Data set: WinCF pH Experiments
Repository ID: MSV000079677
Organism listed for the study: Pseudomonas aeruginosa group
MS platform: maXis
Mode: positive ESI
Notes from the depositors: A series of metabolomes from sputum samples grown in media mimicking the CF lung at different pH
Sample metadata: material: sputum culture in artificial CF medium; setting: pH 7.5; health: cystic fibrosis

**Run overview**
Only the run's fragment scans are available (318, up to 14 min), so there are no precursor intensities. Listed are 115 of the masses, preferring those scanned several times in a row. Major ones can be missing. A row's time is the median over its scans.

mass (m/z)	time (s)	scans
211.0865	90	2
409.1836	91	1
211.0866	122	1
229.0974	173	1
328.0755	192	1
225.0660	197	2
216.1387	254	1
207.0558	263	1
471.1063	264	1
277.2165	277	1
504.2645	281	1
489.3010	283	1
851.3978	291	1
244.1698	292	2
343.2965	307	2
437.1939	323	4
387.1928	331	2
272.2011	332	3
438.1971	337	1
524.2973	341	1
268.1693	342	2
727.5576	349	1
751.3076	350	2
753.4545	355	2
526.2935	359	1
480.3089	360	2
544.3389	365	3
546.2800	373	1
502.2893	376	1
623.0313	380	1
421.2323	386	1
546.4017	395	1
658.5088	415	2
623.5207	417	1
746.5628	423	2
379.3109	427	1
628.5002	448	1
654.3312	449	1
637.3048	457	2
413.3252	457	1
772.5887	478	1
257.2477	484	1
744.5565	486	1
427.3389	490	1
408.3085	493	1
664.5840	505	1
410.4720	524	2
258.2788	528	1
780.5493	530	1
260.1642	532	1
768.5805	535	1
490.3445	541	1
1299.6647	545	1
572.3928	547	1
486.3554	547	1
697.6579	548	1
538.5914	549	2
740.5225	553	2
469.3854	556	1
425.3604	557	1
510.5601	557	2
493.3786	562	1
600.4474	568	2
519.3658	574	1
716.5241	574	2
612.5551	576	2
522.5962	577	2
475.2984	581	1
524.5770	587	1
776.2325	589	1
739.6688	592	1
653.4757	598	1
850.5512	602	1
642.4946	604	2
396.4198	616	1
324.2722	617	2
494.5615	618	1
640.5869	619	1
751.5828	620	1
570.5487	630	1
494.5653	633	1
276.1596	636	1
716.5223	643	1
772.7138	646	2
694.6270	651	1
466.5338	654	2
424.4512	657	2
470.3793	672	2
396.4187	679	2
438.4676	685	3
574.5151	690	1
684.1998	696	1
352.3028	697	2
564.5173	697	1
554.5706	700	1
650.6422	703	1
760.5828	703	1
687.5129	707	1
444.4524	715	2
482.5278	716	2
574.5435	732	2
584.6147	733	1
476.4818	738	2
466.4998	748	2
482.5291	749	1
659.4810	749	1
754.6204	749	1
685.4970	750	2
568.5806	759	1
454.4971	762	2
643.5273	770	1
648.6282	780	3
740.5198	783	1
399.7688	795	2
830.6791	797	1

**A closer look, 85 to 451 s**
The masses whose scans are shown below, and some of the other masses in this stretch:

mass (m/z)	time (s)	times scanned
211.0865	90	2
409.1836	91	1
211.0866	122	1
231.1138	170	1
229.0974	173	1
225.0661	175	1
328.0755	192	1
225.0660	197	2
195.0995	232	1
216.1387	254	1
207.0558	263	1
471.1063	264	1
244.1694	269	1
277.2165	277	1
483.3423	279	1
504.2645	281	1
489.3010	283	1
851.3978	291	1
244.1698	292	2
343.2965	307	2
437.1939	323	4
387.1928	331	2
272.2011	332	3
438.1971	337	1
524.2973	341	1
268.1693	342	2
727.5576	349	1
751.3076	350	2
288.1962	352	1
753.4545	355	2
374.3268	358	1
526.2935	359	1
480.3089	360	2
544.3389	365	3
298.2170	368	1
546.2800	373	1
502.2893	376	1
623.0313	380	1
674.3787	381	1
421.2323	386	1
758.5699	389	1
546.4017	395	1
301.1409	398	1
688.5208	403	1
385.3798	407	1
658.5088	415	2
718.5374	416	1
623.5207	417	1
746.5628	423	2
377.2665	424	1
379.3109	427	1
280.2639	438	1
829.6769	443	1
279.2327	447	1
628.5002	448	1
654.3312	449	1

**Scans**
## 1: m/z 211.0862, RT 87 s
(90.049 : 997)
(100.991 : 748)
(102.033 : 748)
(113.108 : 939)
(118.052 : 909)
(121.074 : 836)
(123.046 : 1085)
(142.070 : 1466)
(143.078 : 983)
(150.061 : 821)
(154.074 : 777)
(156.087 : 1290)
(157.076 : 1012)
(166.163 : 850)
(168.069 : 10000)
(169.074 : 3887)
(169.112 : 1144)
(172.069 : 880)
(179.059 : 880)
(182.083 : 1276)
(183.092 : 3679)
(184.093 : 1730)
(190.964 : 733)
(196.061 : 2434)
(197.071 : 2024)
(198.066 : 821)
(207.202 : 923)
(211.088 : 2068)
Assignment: C13H11N2O+; most likely C13H10N2O as [M+H]+. No structure assigned. Estimated probability 0.96.
Annotated peaks:
102.033 C7H4N+
157.076 C10H9N2+ (loss of C3H2O)
168.069 C11H8N2+•
179.059 C12H7N2+ (loss of CH4O)
182.083 C12H10N2+•
183.092 C12H11N2+ (loss of CO)
197.071 C12H9N2O+ (loss of CH2)
211.088 C13H11N2O+ precursor
Structure candidates, most likely first:
Pyocyanin, C[n+]1c2ccccc2nc2c([O-])cccc21 as [M+H]+ 0.34
C[n+]1c2ccccc2nc2cc(O)ccc21 as [M]+ 0.06
none of these 0.60

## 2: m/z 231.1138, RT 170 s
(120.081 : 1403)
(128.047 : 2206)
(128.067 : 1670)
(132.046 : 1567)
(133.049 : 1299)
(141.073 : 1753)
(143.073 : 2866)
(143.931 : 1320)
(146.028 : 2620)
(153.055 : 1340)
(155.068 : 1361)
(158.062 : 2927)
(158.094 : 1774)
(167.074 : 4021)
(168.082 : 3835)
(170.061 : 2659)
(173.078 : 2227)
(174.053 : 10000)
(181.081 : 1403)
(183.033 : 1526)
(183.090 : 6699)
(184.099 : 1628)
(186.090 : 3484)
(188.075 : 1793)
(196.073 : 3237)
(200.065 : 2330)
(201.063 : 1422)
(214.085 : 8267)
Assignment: C13H15N2O2+; most likely C13H14N2O2 as [M+H]+. No structure assigned.

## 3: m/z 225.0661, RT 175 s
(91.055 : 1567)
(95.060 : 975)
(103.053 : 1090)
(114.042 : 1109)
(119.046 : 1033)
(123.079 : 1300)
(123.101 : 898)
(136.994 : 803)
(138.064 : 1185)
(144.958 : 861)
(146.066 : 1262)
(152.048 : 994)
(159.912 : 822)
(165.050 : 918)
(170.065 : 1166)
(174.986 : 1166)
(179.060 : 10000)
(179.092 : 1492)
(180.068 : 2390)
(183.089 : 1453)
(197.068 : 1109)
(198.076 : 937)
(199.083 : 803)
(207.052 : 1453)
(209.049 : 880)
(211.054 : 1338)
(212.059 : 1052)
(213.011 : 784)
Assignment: [M+H]+ of C13H8N2O2; best candidate, uncertain: phenazine-1-carboxylic acid, O=C(O)c1cccc2nc3ccccc3nc12.

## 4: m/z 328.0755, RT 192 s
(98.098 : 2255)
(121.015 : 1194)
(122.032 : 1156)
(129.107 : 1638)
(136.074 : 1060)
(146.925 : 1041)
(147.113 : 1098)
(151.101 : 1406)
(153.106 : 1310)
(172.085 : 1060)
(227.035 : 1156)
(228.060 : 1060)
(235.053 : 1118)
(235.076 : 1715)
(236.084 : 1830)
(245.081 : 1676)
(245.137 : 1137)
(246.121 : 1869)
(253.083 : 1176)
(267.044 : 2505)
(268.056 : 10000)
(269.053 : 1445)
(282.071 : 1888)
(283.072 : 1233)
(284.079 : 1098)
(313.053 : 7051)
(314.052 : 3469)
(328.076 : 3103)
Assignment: Mass differences fit CH2O2 to 282.071. No confident formula. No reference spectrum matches.

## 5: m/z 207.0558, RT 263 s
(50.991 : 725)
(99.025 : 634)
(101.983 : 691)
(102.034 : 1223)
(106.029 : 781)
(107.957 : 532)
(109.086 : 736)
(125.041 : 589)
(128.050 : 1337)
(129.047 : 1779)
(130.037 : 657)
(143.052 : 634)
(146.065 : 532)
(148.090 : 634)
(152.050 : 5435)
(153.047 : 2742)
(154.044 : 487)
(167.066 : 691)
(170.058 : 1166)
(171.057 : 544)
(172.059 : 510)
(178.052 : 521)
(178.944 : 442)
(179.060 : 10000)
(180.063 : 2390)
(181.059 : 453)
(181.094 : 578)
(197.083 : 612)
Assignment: Composition C13H7N2O+; not identified further. A better scan would help confirm this. Estimated probability 0.98.
Annotated peaks:
102.034 C7H4N+
152.050 C11H6N+ (loss of C2HNO)
179.060 C12H7N2+ (loss of CO)

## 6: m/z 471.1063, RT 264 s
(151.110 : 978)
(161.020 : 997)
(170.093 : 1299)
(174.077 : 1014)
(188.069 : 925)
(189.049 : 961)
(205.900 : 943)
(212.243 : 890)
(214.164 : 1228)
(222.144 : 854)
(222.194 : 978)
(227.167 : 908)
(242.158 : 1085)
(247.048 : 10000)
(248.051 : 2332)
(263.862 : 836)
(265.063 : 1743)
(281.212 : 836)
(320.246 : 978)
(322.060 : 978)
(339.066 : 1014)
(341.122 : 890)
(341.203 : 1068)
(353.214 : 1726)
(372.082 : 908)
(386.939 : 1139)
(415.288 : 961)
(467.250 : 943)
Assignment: [2M+Na]+ of C13H8N2O2; a weak lead is phenazine-1-carboxylic acid, O=C(O)c1cccc2nc3ccccc3nc12 or something close to it. This ion alone may not settle the call. Estimated probability 0.56.
Annotated peaks:
247.048 C13H8N2NaO2+

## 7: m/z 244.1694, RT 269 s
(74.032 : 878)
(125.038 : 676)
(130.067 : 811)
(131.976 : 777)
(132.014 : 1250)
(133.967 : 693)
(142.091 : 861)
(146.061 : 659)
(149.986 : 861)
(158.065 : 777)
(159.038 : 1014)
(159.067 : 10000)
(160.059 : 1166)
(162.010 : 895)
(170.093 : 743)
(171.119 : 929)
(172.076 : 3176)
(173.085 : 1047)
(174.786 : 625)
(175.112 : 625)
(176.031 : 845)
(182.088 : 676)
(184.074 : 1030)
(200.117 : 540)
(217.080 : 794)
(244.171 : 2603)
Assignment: C16H22NO+; most likely C16H21NO as [M+H]+. No structure assigned. Estimated probability 0.91. Class: Quinolines and derivatives.
Annotated peaks:
146.061 C9H8NO+ (loss of C7H14)
159.067 C10H9NO+•
172.076 C11H10NO+ (loss of C5H12)
175.112 C12H15O+ (loss of C4H7N)
244.171 C16H22NO+ precursor
Structure candidates for C16H21NO [M+H]+, most likely first:
HHQ, CCCCCCCc1cc(=O)c2ccccc2[nH]1 0.18
2-(5-methylhexyl)-1H-quinolin-4-one, CC(C)CCCCc1cc(=O)c2ccccc2[nH]1 0.08
none of these 0.74

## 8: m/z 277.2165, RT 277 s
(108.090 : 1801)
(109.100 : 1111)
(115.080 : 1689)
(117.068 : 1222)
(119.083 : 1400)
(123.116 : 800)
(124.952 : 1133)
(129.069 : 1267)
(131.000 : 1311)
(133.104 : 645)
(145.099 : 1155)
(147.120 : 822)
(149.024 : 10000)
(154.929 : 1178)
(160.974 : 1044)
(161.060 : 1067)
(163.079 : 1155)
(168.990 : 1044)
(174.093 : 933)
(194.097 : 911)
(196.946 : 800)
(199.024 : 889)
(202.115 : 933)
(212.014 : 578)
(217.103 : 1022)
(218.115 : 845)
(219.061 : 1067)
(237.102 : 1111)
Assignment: Best ion formula, uncertain: C18H29O2+. Some main peaks are unassigned, so the spectrum may be mixed.

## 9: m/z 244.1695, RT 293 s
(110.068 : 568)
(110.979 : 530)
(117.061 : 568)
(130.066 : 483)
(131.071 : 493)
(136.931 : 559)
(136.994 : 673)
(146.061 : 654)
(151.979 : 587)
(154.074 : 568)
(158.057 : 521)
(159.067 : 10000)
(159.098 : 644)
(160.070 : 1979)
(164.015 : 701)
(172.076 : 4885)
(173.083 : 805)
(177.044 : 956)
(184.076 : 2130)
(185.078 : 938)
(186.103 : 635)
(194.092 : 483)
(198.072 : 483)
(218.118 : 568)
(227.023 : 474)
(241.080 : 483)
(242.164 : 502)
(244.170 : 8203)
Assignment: C16H22NO+; most likely C16H21NO as [M+H]+. No structure assigned. Estimated probability 0.95. Class: Quinolines and derivatives.
Annotated peaks:
130.066 C9H8N+
159.067 C10H9NO+•
172.076 C11H10NO+ (loss of C5H12)

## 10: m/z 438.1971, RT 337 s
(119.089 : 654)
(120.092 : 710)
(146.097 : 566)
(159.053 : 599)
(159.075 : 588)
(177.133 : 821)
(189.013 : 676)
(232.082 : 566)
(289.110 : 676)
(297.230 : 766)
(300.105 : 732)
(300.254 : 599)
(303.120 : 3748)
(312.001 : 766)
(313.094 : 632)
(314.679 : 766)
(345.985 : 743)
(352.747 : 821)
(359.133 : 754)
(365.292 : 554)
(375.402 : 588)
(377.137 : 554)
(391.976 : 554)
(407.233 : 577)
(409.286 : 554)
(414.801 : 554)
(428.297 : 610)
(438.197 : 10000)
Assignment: Best ion formula, uncertain: C24H30NaO6+. What was isolated is the M+1 isotope of that ion.

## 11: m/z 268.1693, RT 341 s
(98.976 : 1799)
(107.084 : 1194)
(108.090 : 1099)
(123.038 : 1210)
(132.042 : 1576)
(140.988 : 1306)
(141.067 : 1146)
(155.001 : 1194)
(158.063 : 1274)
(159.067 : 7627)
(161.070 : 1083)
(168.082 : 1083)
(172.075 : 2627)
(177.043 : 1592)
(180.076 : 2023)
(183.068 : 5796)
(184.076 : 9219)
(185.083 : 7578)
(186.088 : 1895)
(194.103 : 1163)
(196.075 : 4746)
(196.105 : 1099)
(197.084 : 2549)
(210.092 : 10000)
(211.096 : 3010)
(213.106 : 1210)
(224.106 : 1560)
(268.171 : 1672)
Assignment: Level 4: C18H21NO | [M+H]+.
Annotated peaks:
107.084 C8H11+
159.067 C10H9NO+•
168.082 C12H10N+
172.075 C11H10NO+ (loss of C7H12)
183.068 C12H9NO+•
184.076 C12H10NO+ (loss of C6H12)
185.083 C12H11NO+•
196.075 C13H10NO+ (loss of C5H12)
197.084 C13H11NO+•
210.092 C14H12NO+ (loss of C4H10)
224.106 C15H14NO+ (loss of C3H8)
268.171 C18H22NO+ precursor

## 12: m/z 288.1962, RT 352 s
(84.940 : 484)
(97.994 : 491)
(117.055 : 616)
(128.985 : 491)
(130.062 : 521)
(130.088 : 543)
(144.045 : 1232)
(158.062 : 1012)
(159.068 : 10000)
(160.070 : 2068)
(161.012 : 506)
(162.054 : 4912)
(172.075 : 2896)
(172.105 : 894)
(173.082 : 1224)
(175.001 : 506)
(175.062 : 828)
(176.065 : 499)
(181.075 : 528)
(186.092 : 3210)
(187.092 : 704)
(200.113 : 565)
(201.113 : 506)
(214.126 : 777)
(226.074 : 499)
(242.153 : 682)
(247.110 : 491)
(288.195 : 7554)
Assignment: Composition C18H26NO2+; not identified further. A better scan would help confirm this. Estimated probability 0.93.
Annotated peaks:
159.068 C10H9NO+•
162.054 C9H8NO2+
172.075 C11H10NO+
186.092 C12H12NO+
242.153 C16H20NO+ (loss of C2H6O)
288.195 C18H26NO2+ precursor

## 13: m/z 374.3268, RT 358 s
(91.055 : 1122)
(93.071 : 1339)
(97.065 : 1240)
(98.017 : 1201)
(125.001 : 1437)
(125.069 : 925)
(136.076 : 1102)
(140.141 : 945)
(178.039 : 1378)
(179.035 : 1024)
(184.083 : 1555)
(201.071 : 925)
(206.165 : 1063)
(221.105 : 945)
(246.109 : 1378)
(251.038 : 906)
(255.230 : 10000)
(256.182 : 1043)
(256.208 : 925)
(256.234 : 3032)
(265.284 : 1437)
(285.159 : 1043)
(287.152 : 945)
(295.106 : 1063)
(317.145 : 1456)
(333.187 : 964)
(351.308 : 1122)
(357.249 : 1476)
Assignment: Best ion formula, uncertain: C21H44NO4+. Some main peaks are unassigned, so the spectrum may be mixed.

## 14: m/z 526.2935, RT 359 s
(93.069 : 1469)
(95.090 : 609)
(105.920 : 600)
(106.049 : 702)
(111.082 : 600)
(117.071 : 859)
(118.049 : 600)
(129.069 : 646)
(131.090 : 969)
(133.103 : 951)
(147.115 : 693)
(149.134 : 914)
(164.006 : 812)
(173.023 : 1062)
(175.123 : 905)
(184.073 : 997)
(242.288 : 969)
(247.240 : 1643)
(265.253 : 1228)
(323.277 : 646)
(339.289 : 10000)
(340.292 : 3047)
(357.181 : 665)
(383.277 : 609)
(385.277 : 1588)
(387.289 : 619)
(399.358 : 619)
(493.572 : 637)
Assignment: Best ion formula, uncertain: C27H45NO7P+. This spectrum alone may not be enough to confirm it. Estimated probability 0.66.
Annotated peaks:
93.069 C7H9+
106.049 C3H8NO3+
129.069 C10H9+
184.073 C5H15NO4P+
265.253 C18H33O+
339.289 C21H39O3+
357.181 C18H30O5P+
387.289 C25H39O3+

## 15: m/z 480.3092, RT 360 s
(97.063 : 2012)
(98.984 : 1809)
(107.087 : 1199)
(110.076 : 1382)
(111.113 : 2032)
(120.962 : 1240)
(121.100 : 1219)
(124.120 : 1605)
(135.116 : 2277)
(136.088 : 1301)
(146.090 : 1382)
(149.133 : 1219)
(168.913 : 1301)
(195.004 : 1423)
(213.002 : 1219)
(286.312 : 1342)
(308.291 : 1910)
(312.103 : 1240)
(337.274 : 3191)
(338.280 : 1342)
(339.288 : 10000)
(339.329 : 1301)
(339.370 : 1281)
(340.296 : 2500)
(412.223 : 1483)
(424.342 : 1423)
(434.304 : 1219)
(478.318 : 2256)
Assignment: LPE 18:1, C23H46NO7P, [M+H]+; lysophosphatidylethanolamine by its class-specific fragments. The chain is known only by its carbons and double bonds.
Annotated peaks:
98.984 H4O4P+
121.100 C9H13+
135.116 C10H15+
149.133 C11H17+
195.004 C5H8O6P+
286.312 C18H40NO+
337.274 C21H37O3+
339.288 C21H39O3+
434.304 C22H45NO5P+ (loss of CH2O2)

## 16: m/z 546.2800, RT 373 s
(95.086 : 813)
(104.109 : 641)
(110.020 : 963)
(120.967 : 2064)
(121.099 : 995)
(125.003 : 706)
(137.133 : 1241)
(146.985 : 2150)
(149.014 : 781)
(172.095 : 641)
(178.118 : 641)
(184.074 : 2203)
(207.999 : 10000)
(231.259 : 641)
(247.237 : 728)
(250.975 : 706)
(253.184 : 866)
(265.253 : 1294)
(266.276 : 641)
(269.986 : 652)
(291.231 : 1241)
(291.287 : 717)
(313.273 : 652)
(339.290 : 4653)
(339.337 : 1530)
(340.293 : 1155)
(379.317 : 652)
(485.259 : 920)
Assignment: Tentatively the lipid LPS 18:1 (C24H46NO9P, [M+Na]+). Estimated probability 0.58.
Annotated peaks:
95.086 C7H11+
137.133 C10H17+
172.095 C6H15NNaO3+
207.999 C3H8NNaO6P+
265.253 C18H33O+
313.273 C19H37O3+
339.290 C21H39O3+
379.317 C22H44NaO3+

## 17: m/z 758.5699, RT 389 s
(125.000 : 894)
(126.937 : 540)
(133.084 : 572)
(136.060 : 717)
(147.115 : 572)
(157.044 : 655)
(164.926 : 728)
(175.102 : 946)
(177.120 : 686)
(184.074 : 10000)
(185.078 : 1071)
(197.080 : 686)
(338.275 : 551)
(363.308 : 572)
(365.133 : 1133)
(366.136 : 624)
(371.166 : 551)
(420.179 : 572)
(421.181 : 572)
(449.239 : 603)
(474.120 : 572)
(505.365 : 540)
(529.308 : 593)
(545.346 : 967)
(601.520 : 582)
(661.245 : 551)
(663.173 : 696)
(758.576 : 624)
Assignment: PC 34:2, C42H80NO8P, [M+H]+; phosphatidylcholine by its class-specific fragments.
Annotated peaks:
125.000 C2H6O4P+
136.060 C4H10NO4+
184.074 C5H15NO4P+
197.080 C10H13O4+
363.308 C20H43O5+
420.179 C18H31NO8P+
505.365 C27H54O6P+
601.520 C39H69O4+
758.576 C42H81NO8P+ precursor

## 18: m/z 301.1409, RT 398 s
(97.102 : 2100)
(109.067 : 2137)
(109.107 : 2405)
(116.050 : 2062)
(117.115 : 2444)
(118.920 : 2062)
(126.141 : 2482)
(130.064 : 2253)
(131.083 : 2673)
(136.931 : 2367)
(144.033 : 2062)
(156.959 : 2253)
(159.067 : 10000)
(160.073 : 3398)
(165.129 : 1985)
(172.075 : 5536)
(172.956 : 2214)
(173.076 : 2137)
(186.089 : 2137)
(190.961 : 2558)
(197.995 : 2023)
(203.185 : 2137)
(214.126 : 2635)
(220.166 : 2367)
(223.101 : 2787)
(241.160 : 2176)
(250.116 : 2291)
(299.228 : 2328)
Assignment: Fragments with one fitting formula: 130.064 C9H8N+. Often a marker: 130.064 (indole methylene); isomers are possible. No confident formula. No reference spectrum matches.

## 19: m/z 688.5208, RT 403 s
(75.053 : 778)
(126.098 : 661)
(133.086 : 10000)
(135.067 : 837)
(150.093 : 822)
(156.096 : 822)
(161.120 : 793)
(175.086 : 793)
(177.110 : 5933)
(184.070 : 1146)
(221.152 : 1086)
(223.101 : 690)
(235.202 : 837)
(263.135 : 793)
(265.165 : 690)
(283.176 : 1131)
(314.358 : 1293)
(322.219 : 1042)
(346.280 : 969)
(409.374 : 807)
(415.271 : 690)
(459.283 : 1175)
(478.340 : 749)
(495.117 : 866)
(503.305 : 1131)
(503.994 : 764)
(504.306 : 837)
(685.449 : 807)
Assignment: C34H74NO12+; most likely C34H70O12 as [M+NH4]+. No structure assigned. A better scan would help confirm this. Estimated probability 0.70.
Annotated peaks:
133.086 C6H13O3+
265.165 C12H25O6+
283.176 C12H27O7+
503.305 C22H47O12+
Structure candidates for C34H70O12 [M+NH4]+, most likely first:
CCCCCCCCCCCCOCCOCCOCCOCCOCCOCCOCCOCCOCCOCCOCCO 0.12
CCCCCCCCCOCCOCCOCCOCCOCCOCCOCCOCCOCCOCCOCCOCCC 0.03
none of these 0.85

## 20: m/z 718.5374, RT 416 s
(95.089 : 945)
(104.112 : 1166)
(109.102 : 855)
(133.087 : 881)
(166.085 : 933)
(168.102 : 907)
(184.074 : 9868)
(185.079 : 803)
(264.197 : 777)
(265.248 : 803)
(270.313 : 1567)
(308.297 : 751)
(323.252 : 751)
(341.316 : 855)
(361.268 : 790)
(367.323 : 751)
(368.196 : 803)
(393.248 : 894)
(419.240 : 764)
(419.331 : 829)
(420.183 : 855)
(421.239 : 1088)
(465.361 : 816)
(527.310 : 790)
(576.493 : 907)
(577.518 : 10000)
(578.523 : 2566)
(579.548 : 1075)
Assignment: Composition C39H77NO8P+; not identified further. Estimated probability 0.99. Class: Glycerophospholipids.
Annotated peaks:
109.102 C8H13+
166.085 C9H12NO2+
168.102 C9H14NO2+
264.197 C16H26NO2+
577.518 C37H69O4+

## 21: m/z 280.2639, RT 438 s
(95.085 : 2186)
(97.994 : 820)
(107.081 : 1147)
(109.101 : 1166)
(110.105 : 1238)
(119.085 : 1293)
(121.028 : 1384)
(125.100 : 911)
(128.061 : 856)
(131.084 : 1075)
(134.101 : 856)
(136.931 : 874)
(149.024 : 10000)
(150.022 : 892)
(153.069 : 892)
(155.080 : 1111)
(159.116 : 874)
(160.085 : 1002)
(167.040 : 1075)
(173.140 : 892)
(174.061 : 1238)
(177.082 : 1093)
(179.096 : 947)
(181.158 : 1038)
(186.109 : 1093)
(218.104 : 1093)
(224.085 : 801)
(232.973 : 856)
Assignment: Best ion formula, uncertain: C18H34NO+. Some main peaks are unassigned, so the spectrum may be mixed.

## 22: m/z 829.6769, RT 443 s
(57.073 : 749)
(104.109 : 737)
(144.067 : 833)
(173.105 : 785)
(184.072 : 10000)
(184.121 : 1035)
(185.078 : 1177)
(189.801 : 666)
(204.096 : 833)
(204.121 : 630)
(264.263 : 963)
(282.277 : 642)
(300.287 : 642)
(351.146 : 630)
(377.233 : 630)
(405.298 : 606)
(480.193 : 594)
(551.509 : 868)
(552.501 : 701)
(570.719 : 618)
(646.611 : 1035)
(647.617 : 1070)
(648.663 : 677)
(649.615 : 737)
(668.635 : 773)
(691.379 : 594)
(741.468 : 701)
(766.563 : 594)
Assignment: Best ion formula, uncertain: C47H94N2O7P+.
Annotated peaks:
184.072 C5H15NO4P+
282.277 C18H36NO+
300.287 C18H38NO2+
646.611 C42H80NO3+
647.617 C38H84N2O3P+
648.663 C43H86NO2+
668.635 C45H82NO2+

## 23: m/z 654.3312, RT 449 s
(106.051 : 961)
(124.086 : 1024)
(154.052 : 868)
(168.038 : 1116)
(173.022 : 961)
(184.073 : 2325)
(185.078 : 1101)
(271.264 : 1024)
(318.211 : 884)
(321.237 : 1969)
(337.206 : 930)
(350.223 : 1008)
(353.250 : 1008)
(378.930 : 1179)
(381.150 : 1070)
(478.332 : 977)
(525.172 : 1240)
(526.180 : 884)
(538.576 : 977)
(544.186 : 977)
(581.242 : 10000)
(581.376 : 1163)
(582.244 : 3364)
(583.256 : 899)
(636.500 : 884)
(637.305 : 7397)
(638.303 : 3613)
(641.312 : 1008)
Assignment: Best ion formula, uncertain: C33H54NO8P2+. This spectrum alone may not be enough to confirm it. Estimated probability 0.63.
Annotated peaks:
184.073 C5H15NO4P+
271.264 C17H35O2+
478.332 C31H44NO3+
581.242 C29H43O8P2+ (loss of C4H11N)
583.256 C29H45O8P2+ (loss of C4H9N)
637.305 C33H51O8P2+ (loss of NH3)
638.303 C32H50NO8P2+ (loss of CH4)

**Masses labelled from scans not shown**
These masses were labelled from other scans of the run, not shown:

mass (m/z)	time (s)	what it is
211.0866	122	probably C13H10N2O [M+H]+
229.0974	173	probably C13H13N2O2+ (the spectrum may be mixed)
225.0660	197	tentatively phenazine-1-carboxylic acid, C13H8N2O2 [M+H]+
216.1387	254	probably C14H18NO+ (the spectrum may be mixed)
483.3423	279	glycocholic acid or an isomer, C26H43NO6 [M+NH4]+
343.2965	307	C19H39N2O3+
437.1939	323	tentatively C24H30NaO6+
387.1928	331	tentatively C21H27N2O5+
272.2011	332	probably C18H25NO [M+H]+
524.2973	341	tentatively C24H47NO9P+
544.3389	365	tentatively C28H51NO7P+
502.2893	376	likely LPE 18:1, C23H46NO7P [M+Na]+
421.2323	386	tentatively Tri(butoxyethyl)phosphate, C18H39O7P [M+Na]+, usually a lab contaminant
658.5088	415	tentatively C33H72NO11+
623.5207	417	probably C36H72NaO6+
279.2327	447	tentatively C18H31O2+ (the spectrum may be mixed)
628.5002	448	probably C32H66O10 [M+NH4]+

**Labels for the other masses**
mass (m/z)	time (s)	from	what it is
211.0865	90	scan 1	probably C13H10N2O [M+H]+
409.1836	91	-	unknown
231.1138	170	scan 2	probably C13H14N2O2 [M+H]+
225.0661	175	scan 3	tentatively phenazine-1-carboxylic acid, C13H8N2O2 [M+H]+
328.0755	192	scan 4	unknown
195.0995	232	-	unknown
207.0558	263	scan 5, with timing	probably [M+H-H2O]+ of the molecule that gives 471.1063 (tentatively phenazine-1-carboxylic acid or an isomer)
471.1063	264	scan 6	tentatively phenazine-1-carboxylic acid or an isomer, C13H8N2O2 [2M+Na]+
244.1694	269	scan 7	probably C16H21NO [M+H]+
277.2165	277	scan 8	tentatively C18H29O2+ (the spectrum may be mixed)
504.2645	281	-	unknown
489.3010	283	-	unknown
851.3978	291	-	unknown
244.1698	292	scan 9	probably C16H21NO [M+H]+
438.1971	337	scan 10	perhaps an isotope peak of C24H30NaO6+
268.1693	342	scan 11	probably C18H21NO [M+H]+
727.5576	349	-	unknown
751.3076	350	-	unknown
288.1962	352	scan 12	probably C18H26NO2+
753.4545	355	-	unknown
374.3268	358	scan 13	tentatively C21H44NO4+ (the spectrum may be mixed)
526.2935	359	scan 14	tentatively C27H45NO7P+
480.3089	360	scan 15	LPE 18:1, C23H46NO7P [M+H]+
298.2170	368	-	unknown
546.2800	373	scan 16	tentatively LPS 18:1, C24H46NO9P [M+Na]+
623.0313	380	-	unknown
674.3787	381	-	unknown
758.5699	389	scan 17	PC 34:2, C42H80NO8P [M+H]+
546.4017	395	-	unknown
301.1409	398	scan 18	unknown
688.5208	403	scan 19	probably C34H70O12 [M+NH4]+
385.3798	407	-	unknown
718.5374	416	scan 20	C39H77NO8P+
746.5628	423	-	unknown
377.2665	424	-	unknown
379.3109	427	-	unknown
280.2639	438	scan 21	tentatively C18H34NO+ (the spectrum may be mixed)
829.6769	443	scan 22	tentatively C47H94N2O7P+
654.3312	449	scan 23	tentatively C33H54NO8P2+

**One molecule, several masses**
- At 264 s, 2 masses probably come from one molecule, tentatively phenazine-1-carboxylic acid or an isomer (C13H8N2O2): 471.1063 [2M+Na]+ and 207.0558 [M+H-H2O]+.